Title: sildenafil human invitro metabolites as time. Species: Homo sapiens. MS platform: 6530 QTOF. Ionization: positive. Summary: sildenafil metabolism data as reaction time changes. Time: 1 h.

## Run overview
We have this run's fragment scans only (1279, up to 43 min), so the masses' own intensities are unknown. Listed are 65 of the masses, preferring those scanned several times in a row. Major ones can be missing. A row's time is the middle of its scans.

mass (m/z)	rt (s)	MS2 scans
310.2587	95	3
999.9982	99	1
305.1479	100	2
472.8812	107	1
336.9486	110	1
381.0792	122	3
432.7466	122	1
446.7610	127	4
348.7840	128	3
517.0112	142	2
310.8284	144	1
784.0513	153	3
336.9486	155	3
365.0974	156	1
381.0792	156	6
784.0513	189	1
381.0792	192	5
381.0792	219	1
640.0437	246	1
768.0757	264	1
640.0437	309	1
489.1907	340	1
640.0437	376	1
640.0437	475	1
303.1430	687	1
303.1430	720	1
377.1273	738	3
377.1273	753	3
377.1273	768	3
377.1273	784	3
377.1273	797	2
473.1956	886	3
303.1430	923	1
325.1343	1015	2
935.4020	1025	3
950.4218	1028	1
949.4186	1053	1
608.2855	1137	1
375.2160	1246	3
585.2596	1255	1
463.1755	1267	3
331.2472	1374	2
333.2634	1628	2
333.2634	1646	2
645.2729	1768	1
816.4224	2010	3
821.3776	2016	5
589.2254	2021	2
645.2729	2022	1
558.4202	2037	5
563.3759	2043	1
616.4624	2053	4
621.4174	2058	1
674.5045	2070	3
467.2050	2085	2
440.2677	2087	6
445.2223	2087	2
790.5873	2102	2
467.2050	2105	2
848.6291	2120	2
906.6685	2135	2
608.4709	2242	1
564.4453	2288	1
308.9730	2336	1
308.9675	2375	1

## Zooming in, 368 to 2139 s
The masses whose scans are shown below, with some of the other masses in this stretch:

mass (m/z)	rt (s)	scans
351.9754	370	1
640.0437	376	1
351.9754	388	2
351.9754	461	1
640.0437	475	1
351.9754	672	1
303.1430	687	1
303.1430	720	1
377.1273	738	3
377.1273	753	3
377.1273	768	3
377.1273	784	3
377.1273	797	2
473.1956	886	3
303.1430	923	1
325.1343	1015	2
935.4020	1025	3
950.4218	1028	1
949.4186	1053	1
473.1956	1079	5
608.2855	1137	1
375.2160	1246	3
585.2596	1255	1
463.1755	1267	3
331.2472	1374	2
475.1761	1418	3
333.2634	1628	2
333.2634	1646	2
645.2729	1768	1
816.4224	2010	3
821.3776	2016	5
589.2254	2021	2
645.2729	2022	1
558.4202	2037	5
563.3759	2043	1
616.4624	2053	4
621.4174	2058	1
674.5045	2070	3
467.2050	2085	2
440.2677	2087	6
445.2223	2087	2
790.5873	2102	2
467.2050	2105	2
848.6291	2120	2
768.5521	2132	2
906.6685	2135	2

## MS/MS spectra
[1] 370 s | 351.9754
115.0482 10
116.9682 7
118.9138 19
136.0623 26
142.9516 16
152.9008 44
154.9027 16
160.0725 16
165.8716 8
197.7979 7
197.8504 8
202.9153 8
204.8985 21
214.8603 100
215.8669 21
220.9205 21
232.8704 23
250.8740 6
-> Reads as inorganic or metal-containing ion.

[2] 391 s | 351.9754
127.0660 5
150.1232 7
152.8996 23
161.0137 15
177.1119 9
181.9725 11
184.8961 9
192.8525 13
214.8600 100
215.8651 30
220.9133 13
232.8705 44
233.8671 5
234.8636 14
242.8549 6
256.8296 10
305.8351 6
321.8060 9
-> Reads as inorganic or metal-containing ion.

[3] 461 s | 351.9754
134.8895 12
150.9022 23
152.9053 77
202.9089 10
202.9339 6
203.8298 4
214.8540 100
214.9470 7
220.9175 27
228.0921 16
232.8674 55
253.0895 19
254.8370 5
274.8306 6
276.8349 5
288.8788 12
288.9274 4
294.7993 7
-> Reads as inorganic or metal-containing ion.

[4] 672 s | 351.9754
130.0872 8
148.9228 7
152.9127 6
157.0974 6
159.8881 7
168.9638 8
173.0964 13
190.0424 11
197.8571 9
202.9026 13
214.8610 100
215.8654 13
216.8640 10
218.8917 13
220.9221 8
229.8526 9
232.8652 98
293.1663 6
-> Reads as inorganic or metal-containing ion.

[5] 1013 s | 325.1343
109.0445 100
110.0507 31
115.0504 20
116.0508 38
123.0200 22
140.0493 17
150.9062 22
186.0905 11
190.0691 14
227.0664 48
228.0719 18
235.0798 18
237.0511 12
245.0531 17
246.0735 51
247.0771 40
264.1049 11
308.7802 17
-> Tentative composition C19H18FN2O2+.

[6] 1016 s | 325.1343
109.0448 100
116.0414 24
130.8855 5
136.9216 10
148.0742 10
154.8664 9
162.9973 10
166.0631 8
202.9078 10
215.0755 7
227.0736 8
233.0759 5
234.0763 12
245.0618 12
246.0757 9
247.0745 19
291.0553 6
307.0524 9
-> C19H18FN2O2+; most likely C19H17FN2O2 as [M+H]+. No structure assigned.
Annotated peaks: 109.0448 = C7H6F+; 233.0759 = C17H10F+; 247.0745 = C17H11O2+
Chance of each structure for C19H17FN2O2 [M+H]+: N#Cc1ccc2c(c1)COC2(CCCNC=O)c1ccc(F)cc1 (in silico) 11%; other 89%

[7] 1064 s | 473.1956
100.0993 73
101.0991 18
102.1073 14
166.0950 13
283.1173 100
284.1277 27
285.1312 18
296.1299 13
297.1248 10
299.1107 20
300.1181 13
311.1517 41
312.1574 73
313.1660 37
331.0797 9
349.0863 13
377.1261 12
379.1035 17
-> C22H29N6O4S+; most likely C22H28N6O4S as [M+H]+. No structure assigned.
Annotated peaks: 284.1277 = C17H18NO3+; 299.1107 = C18H19O2S+; 300.1181 = C18H20O2S+•; 311.1517 = C19H21NO3+•
Chance of each structure for C22H28N6O4S [M+H]+: CCCc1nc(C)c2c(=O)[nH]c(-c3cc(S(=O)(=O)N4C=CN(C)CC4)ccc3OCC)nn12 (in silico) 11%; other 89%

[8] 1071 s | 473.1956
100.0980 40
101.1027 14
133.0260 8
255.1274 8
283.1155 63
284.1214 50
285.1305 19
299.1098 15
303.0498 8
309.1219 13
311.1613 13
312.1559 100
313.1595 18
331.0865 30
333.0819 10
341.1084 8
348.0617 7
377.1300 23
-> Tentative composition C22H29N6O4S+.
Annotated peaks: 255.1274 = C11H19N4OS+; 284.1214 = C16H18N3S+; 299.1098 = C18H19O2S+; 309.1219 = C16H15N5O2+•; 311.1613 = C16H19N6O+; 331.0865 = C15H15N4O3S+; 377.1300 = C20H19N5OS+•
Chance of each structure for C22H28N6O4S [M+H]+: CCCc1nc(C)c2c(=O)[nH]c(-c3cc(S(=O)(=O)N4C=CN(C)CC4)ccc3OCC)nn12 (in silico) 13%; other 87%

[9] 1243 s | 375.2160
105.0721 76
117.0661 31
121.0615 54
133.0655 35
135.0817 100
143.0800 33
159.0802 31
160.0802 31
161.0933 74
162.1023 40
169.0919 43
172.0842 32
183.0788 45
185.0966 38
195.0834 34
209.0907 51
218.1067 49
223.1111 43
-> Ion formula C22H31O5+; adduct and structure open. Much of the strong signal is not assigned to this ion.

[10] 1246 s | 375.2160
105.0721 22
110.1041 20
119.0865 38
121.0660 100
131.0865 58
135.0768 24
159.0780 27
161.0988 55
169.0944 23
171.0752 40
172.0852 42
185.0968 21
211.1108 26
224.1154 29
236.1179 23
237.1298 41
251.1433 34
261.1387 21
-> Ion formula C22H31O5+; adduct and structure open. Much of the strong signal is not assigned to this ion.

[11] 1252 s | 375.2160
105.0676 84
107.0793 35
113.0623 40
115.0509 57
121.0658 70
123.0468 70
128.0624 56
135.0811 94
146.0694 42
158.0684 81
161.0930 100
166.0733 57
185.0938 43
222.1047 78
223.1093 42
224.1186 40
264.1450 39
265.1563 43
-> Tentative composition C22H31O5+. Much of the strong signal is not assigned to this ion.

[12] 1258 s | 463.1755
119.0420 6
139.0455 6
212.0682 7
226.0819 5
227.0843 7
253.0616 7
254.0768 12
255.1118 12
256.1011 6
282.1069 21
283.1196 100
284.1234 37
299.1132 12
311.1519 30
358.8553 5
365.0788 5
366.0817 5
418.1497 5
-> C20H27N6O5S+; most likely C20H26N6O5S as [M+H]+. No structure assigned.
Annotated peaks: 226.0819 = C9H12N3O4+; 227.0843 = C10H15N2O2S+; 253.0616 = C14H9N2O3+; 254.0768 = C10H12N3O5+; 255.1118 = C7H19N4O4S+; 256.1011 = C12H18NO3S+
Chance of each structure for C20H26N6O5S [M+H]+: CCCc1nc(C)c2c(=O)[nH]c(-c3cc(S(=O)(=O)NCCNC=O)ccc3OCC)nn12 (in silico) 20%; other 80%

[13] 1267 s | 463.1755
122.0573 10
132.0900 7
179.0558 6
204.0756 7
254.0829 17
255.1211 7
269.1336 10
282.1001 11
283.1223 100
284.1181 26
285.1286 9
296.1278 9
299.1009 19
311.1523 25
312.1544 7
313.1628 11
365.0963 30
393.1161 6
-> Tentative composition C20H27N6O5S+. A better scan would help confirm this.
Annotated peaks: 179.0558 = C7H7N4O2+; 283.1223 = C12H19N4O2S+; 299.1009 = C14H13N5O3+•
Chance of each structure for C20H26N6O5S [M+H]+: CCCc1nc(C)c2c(=O)[nH]c(-c3cc(S(=O)(=O)NCCNC=O)ccc3OCC)nn12 (in silico) 13%; other 87%

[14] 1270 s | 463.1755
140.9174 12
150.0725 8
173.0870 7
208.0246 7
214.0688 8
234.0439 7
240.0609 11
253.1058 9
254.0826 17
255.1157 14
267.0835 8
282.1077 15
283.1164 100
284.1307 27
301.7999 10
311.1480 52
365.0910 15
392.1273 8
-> C20H27N6O5S+; most likely C20H26N6O5S as [M+H]+. No structure assigned.
Annotated peaks: 214.0688 = C13H12NS+; 240.0609 = C9H10N3O5+; 254.0826 = C10H14N4O2S+•; 255.1157 = C12H19N2O2S+; 282.1077 = C12H16N3O5+; 283.1164 = C12H17N3O5+•; 284.1307 = C14H22NO3S+; 311.1480 = C14H21N3O5+•; 365.0910 = C15H17N4O5S+; 392.1273 = C18H22N3O5S+
Chance of each structure for C20H26N6O5S [M+H]+: CCCc1nc(C)c2c(=O)[nH]c(-c3cc(S(=O)(=O)NCCNC=O)ccc3OCC)nn12 (in silico) 21%; other 79%

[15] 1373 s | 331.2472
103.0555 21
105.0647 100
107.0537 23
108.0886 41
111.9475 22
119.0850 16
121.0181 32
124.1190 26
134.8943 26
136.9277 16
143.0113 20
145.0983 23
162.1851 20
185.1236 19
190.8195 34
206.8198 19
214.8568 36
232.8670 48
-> Tentative composition C18H35O5+. A better scan would help confirm this. Much of the strong signal is not assigned to this ion.

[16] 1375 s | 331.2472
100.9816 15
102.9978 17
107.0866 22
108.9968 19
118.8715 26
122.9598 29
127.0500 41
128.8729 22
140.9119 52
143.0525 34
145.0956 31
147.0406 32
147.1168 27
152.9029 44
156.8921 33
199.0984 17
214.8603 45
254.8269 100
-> Tentative composition C18H35O5+. A better scan would help confirm this. Much of the strong signal is not assigned to this ion.

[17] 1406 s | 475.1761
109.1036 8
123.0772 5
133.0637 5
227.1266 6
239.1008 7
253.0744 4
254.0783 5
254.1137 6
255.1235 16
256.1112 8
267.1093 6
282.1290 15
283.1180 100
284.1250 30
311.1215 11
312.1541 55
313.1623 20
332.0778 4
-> [M+H]+ of C21H26N6O5S, probably CCCc1nc(C)c2c(=O)[nH]c(-c3cc(S(=O)(=O)N4CCNC(=O)C4)ccc3OCC)nn12.
Annotated peaks: 123.0772 = C3H11N2O3+; 254.1137 = C11H16N3O4+; 267.1093 = C11H15N4O4+; 282.1290 = C15H22O3S+•; 284.1250 = C12H18N3O5+; 311.1215 = C18H19N2OS+
Chance of each structure for C21H26N6O5S [M+H]+: CCCc1nc(C)c2c(=O)[nH]c(-c3cc(S(=O)(=O)N4CCNC(=O)C4)ccc3OCC)nn12 71%; other 29%

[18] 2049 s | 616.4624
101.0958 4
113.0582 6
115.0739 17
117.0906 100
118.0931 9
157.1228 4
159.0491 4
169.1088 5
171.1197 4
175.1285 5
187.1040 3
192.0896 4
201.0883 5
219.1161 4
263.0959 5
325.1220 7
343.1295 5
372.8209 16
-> Tentative composition C30H66NO11+.
Annotated peaks: 117.0906 = C6H13O2+; 157.1228 = C9H17O2+; 219.1161 = C17H15+
Chance of each structure for C30H62O11 [M+NH4]+: PPG (10), CC(O)COC(C)COC(C)COC(C)COC(C)COC(C)COC(C)COC(C)COC(C)COC(C)CO 21%; other 79%

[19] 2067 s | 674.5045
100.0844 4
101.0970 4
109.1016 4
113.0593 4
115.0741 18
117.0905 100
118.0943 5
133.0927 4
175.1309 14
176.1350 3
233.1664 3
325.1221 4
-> [M+NH4]+ of C33H68O12; best candidate, uncertain: PPG (11), CC(O)COC(C)COC(C)COC(C)COC(C)COC(C)COC(C)COC(C)COC(C)COC(C)COC(C)CO. A better scan would help confirm this.
Annotated peaks: 101.0970 = C6H13O+; 117.0905 = C6H13O2+
Chance of each structure for C33H68O12 [M+NH4]+: PPG (11), CC(O)COC(C)COC(C)COC(C)COC(C)COC(C)COC(C)COC(C)COC(C)COC(C)COC(C)CO 63%; other 37%

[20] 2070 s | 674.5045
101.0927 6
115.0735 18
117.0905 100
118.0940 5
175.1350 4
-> [M+NH4]+ of C33H68O12; best candidate, uncertain: PPG (11), CC(O)COC(C)COC(C)COC(C)COC(C)COC(C)COC(C)COC(C)COC(C)COC(C)COC(C)CO. Class: Organooxygen compounds. A better scan would help confirm this.
Annotated peaks: 117.0905 = C6H13O2+
Chance of each structure for C33H68O12 [M+NH4]+: PPG (11), CC(O)COC(C)COC(C)COC(C)COC(C)COC(C)COC(C)COC(C)COC(C)COC(C)COC(C)CO 61%; other 39%

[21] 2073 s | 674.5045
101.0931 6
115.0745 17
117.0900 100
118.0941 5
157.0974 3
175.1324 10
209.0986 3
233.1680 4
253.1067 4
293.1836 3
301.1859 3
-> [M+NH4]+ of C33H68O12; best candidate, uncertain: PPG (11), CC(O)COC(C)COC(C)COC(C)COC(C)COC(C)COC(C)COC(C)COC(C)COC(C)COC(C)CO. A better scan would help confirm this.
Annotated peaks: 115.0745 = C6H11O2+; 117.0900 = C6H13O2+; 175.1324 = C9H19O3+
Chance of each structure for C33H68O12 [M+NH4]+: PPG (11), CC(O)COC(C)COC(C)COC(C)COC(C)COC(C)COC(C)COC(C)COC(C)COC(C)COC(C)CO 63%; other 37%

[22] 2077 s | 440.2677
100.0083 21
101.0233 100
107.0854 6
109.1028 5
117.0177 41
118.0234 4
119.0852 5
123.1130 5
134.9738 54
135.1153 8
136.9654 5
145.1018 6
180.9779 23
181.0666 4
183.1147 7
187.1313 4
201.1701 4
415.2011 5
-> [M+NH4]+ of C20H38O7S; best candidate, uncertain: Docusate, CCCCC(CC)COC(=O)CC(C(=O)OCC(CC)CCCC)S(=O)(=O)O.
Annotated peaks: 101.0233 = C4H5O3+; 107.0854 = C8H11+; 117.0177 = C4H5O4+; 119.0852 = C9H11+; 134.9738 = C3H3O4S+; 145.1018 = C11H13+
Chance of each structure for C20H38O7S [M+NH4]+: Docusate, CCCCC(CC)COC(=O)CC(C(=O)OCC(CC)CCCC)S(=O)(=O)O 61%; other 39%

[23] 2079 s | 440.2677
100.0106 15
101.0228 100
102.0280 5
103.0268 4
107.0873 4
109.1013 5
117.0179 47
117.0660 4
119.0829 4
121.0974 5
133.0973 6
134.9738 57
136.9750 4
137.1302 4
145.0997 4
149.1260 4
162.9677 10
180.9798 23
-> [M+NH4]+ of C20H38O7S; best candidate, uncertain: Docusate, CCCCC(CC)COC(=O)CC(C(=O)OCC(CC)CCCC)S(=O)(=O)O.
Annotated peaks: 101.0228 = C4H5O3+; 109.1013 = C8H13+; 117.0179 = C4H5O4+; 134.9738 = C3H3O4S+; 180.9798 = C4H5O6S+
Chance of each structure for C20H38O7S [M+NH4]+: Docusate, CCCCC(CC)COC(=O)CC(C(=O)OCC(CC)CCCC)S(=O)(=O)O 61%; other 39%

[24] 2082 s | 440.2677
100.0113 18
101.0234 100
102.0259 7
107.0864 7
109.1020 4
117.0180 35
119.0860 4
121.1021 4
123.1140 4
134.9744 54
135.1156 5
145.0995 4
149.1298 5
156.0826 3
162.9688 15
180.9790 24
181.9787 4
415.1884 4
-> [M+NH4]+ of C20H38O7S; best candidate, uncertain: Docusate, CCCCC(CC)COC(=O)CC(C(=O)OCC(CC)CCCC)S(=O)(=O)O.
Annotated peaks: 101.0234 = C4H5O3+; 107.0864 = C8H11+; 117.0180 = C4H5O4+; 121.1021 = C9H13+; 134.9744 = C3H3O4S+; 162.9688 = C4H3O5S+
Chance of each structure for C20H38O7S [M+NH4]+: Docusate, CCCCC(CC)COC(=O)CC(C(=O)OCC(CC)CCCC)S(=O)(=O)O 61%; other 39%

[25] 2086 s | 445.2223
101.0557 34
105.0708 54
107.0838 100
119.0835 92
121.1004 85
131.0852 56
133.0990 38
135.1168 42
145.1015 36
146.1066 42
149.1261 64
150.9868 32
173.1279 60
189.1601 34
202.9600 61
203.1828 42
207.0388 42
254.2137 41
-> Elutes with scan 22, and the two masses fit one molecule, C20H38O7S, as [M+NH4]+ there and [M+Na]+ here. From this scan alone: Tentative composition C25H33O7+. A better scan would help confirm this. Much of the strong signal is not assigned to this ion.

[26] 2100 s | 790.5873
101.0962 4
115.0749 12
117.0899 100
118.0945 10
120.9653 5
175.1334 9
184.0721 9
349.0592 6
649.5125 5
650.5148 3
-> Tentative composition C39H84NO14+. A better scan would help confirm this.

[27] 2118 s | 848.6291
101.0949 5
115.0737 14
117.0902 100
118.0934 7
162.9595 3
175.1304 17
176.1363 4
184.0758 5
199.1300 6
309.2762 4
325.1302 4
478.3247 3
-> [M+NH4]+ of C42H86O15, probably CC(O)COC(C)COC(C)COC(C)COC(C)COC(C)COC(C)COC(C)COC(C)COC(C)COC(C)COC(C)COC(C)COC(C)CO.
Annotated peaks: 117.0902 = C6H13O2+; 184.0758 = C12H10NO+
Chance of each structure for C42H86O15 [M+NH4]+: CC(O)COC(C)COC(C)COC(C)COC(C)COC(C)COC(C)COC(C)COC(C)COC(C)COC(C)COC(C)COC(C)COC(C)CO 72%; other 28%

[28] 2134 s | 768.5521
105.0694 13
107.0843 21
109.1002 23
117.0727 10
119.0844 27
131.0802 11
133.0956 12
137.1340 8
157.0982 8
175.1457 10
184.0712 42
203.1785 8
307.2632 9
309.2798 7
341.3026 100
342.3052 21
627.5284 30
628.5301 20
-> Ion formula C43H79NO8P+; adduct and structure open.

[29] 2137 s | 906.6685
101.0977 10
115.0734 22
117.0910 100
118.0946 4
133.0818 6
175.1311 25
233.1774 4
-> [M+NH4]+ of C45H92O16, probably CC(O)COC(C)COC(C)COC(C)COC(C)COC(C)COC(C)COC(C)COC(C)COC(C)COC(C)COC(C)COC(C)COC(C)COC(C)CO.
Annotated peaks: 117.0910 = C6H13O2+
Chance of each structure for C45H92O16 [M+NH4]+: CC(O)COC(C)COC(C)COC(C)COC(C)COC(C)COC(C)COC(C)COC(C)COC(C)COC(C)COC(C)COC(C)COC(C)COC(C)CO 71%; other 29%

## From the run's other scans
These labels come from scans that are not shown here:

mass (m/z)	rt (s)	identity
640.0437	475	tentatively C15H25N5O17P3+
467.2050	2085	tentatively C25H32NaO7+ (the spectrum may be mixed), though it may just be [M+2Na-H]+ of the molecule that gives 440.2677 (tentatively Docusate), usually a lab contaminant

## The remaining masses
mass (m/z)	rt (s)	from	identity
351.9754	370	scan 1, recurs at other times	probably an inorganic or metal-containing ion (perhaps background, or a peak's tail)
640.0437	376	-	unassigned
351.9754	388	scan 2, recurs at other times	probably an inorganic or metal-containing ion (perhaps background, or a peak's tail)
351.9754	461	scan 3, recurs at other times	probably an inorganic or metal-containing ion (perhaps background, or a peak's tail)
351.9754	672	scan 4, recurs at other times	probably an inorganic or metal-containing ion (perhaps background, or a peak's tail)
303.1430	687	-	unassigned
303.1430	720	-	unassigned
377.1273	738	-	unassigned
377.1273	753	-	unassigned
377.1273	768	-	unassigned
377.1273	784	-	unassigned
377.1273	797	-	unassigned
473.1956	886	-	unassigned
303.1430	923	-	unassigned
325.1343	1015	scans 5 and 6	probably C19H17FN2O2 [M+H]+
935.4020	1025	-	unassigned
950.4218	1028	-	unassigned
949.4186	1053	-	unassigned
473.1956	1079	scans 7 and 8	probably C22H28N6O4S [M+H]+
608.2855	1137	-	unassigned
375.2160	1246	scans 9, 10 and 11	probably C22H31O5+ (the spectrum may be mixed)
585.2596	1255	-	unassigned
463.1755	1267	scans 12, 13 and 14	probably C20H26N6O5S [M+H]+
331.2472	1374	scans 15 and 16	tentatively C18H35O5+ (the spectrum may be mixed)
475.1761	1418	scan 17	likely CCCc1nc(C)c2c(=O)[nH]c(-c3cc(S(=O)(=O)N4CCNC(=O)C4)ccc3OCC)nn12, C21H26N6O5S [M+H]+
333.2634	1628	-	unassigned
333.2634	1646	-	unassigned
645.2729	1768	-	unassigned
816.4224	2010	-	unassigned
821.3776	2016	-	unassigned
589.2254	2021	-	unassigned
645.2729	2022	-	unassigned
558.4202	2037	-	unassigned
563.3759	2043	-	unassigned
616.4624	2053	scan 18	tentatively C30H66NO11+
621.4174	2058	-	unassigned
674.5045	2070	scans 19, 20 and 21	tentatively PPG (11), C33H68O12 [M+NH4]+, usually a lab contaminant
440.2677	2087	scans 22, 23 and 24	tentatively Docusate, C20H38O7S [M+NH4]+, usually a lab contaminant
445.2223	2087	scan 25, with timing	tentatively C25H33O7+ (the spectrum may be mixed), though it may just be [M+Na]+ of the molecule that gives 440.2677 (tentatively Docusate), usually a lab contaminant
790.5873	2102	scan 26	tentatively C39H84NO14+
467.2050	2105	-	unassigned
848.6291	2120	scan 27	likely CC(O)COC(C)COC(C)COC(C)COC(C)COC(C)COC(C)COC(C)COC(C)COC(C)COC(C)COC(C)COC(C)COC(C)CO, C42H86O15 [M+NH4]+, usually a lab contaminant
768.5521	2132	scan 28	probably C43H79NO8P+
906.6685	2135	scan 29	likely CC(O)COC(C)COC(C)COC(C)COC(C)COC(C)COC(C)COC(C)COC(C)COC(C)COC(C)COC(C)COC(C)COC(C)COC(C)CO, C45H92O16 [M+NH4]+, usually a lab contaminant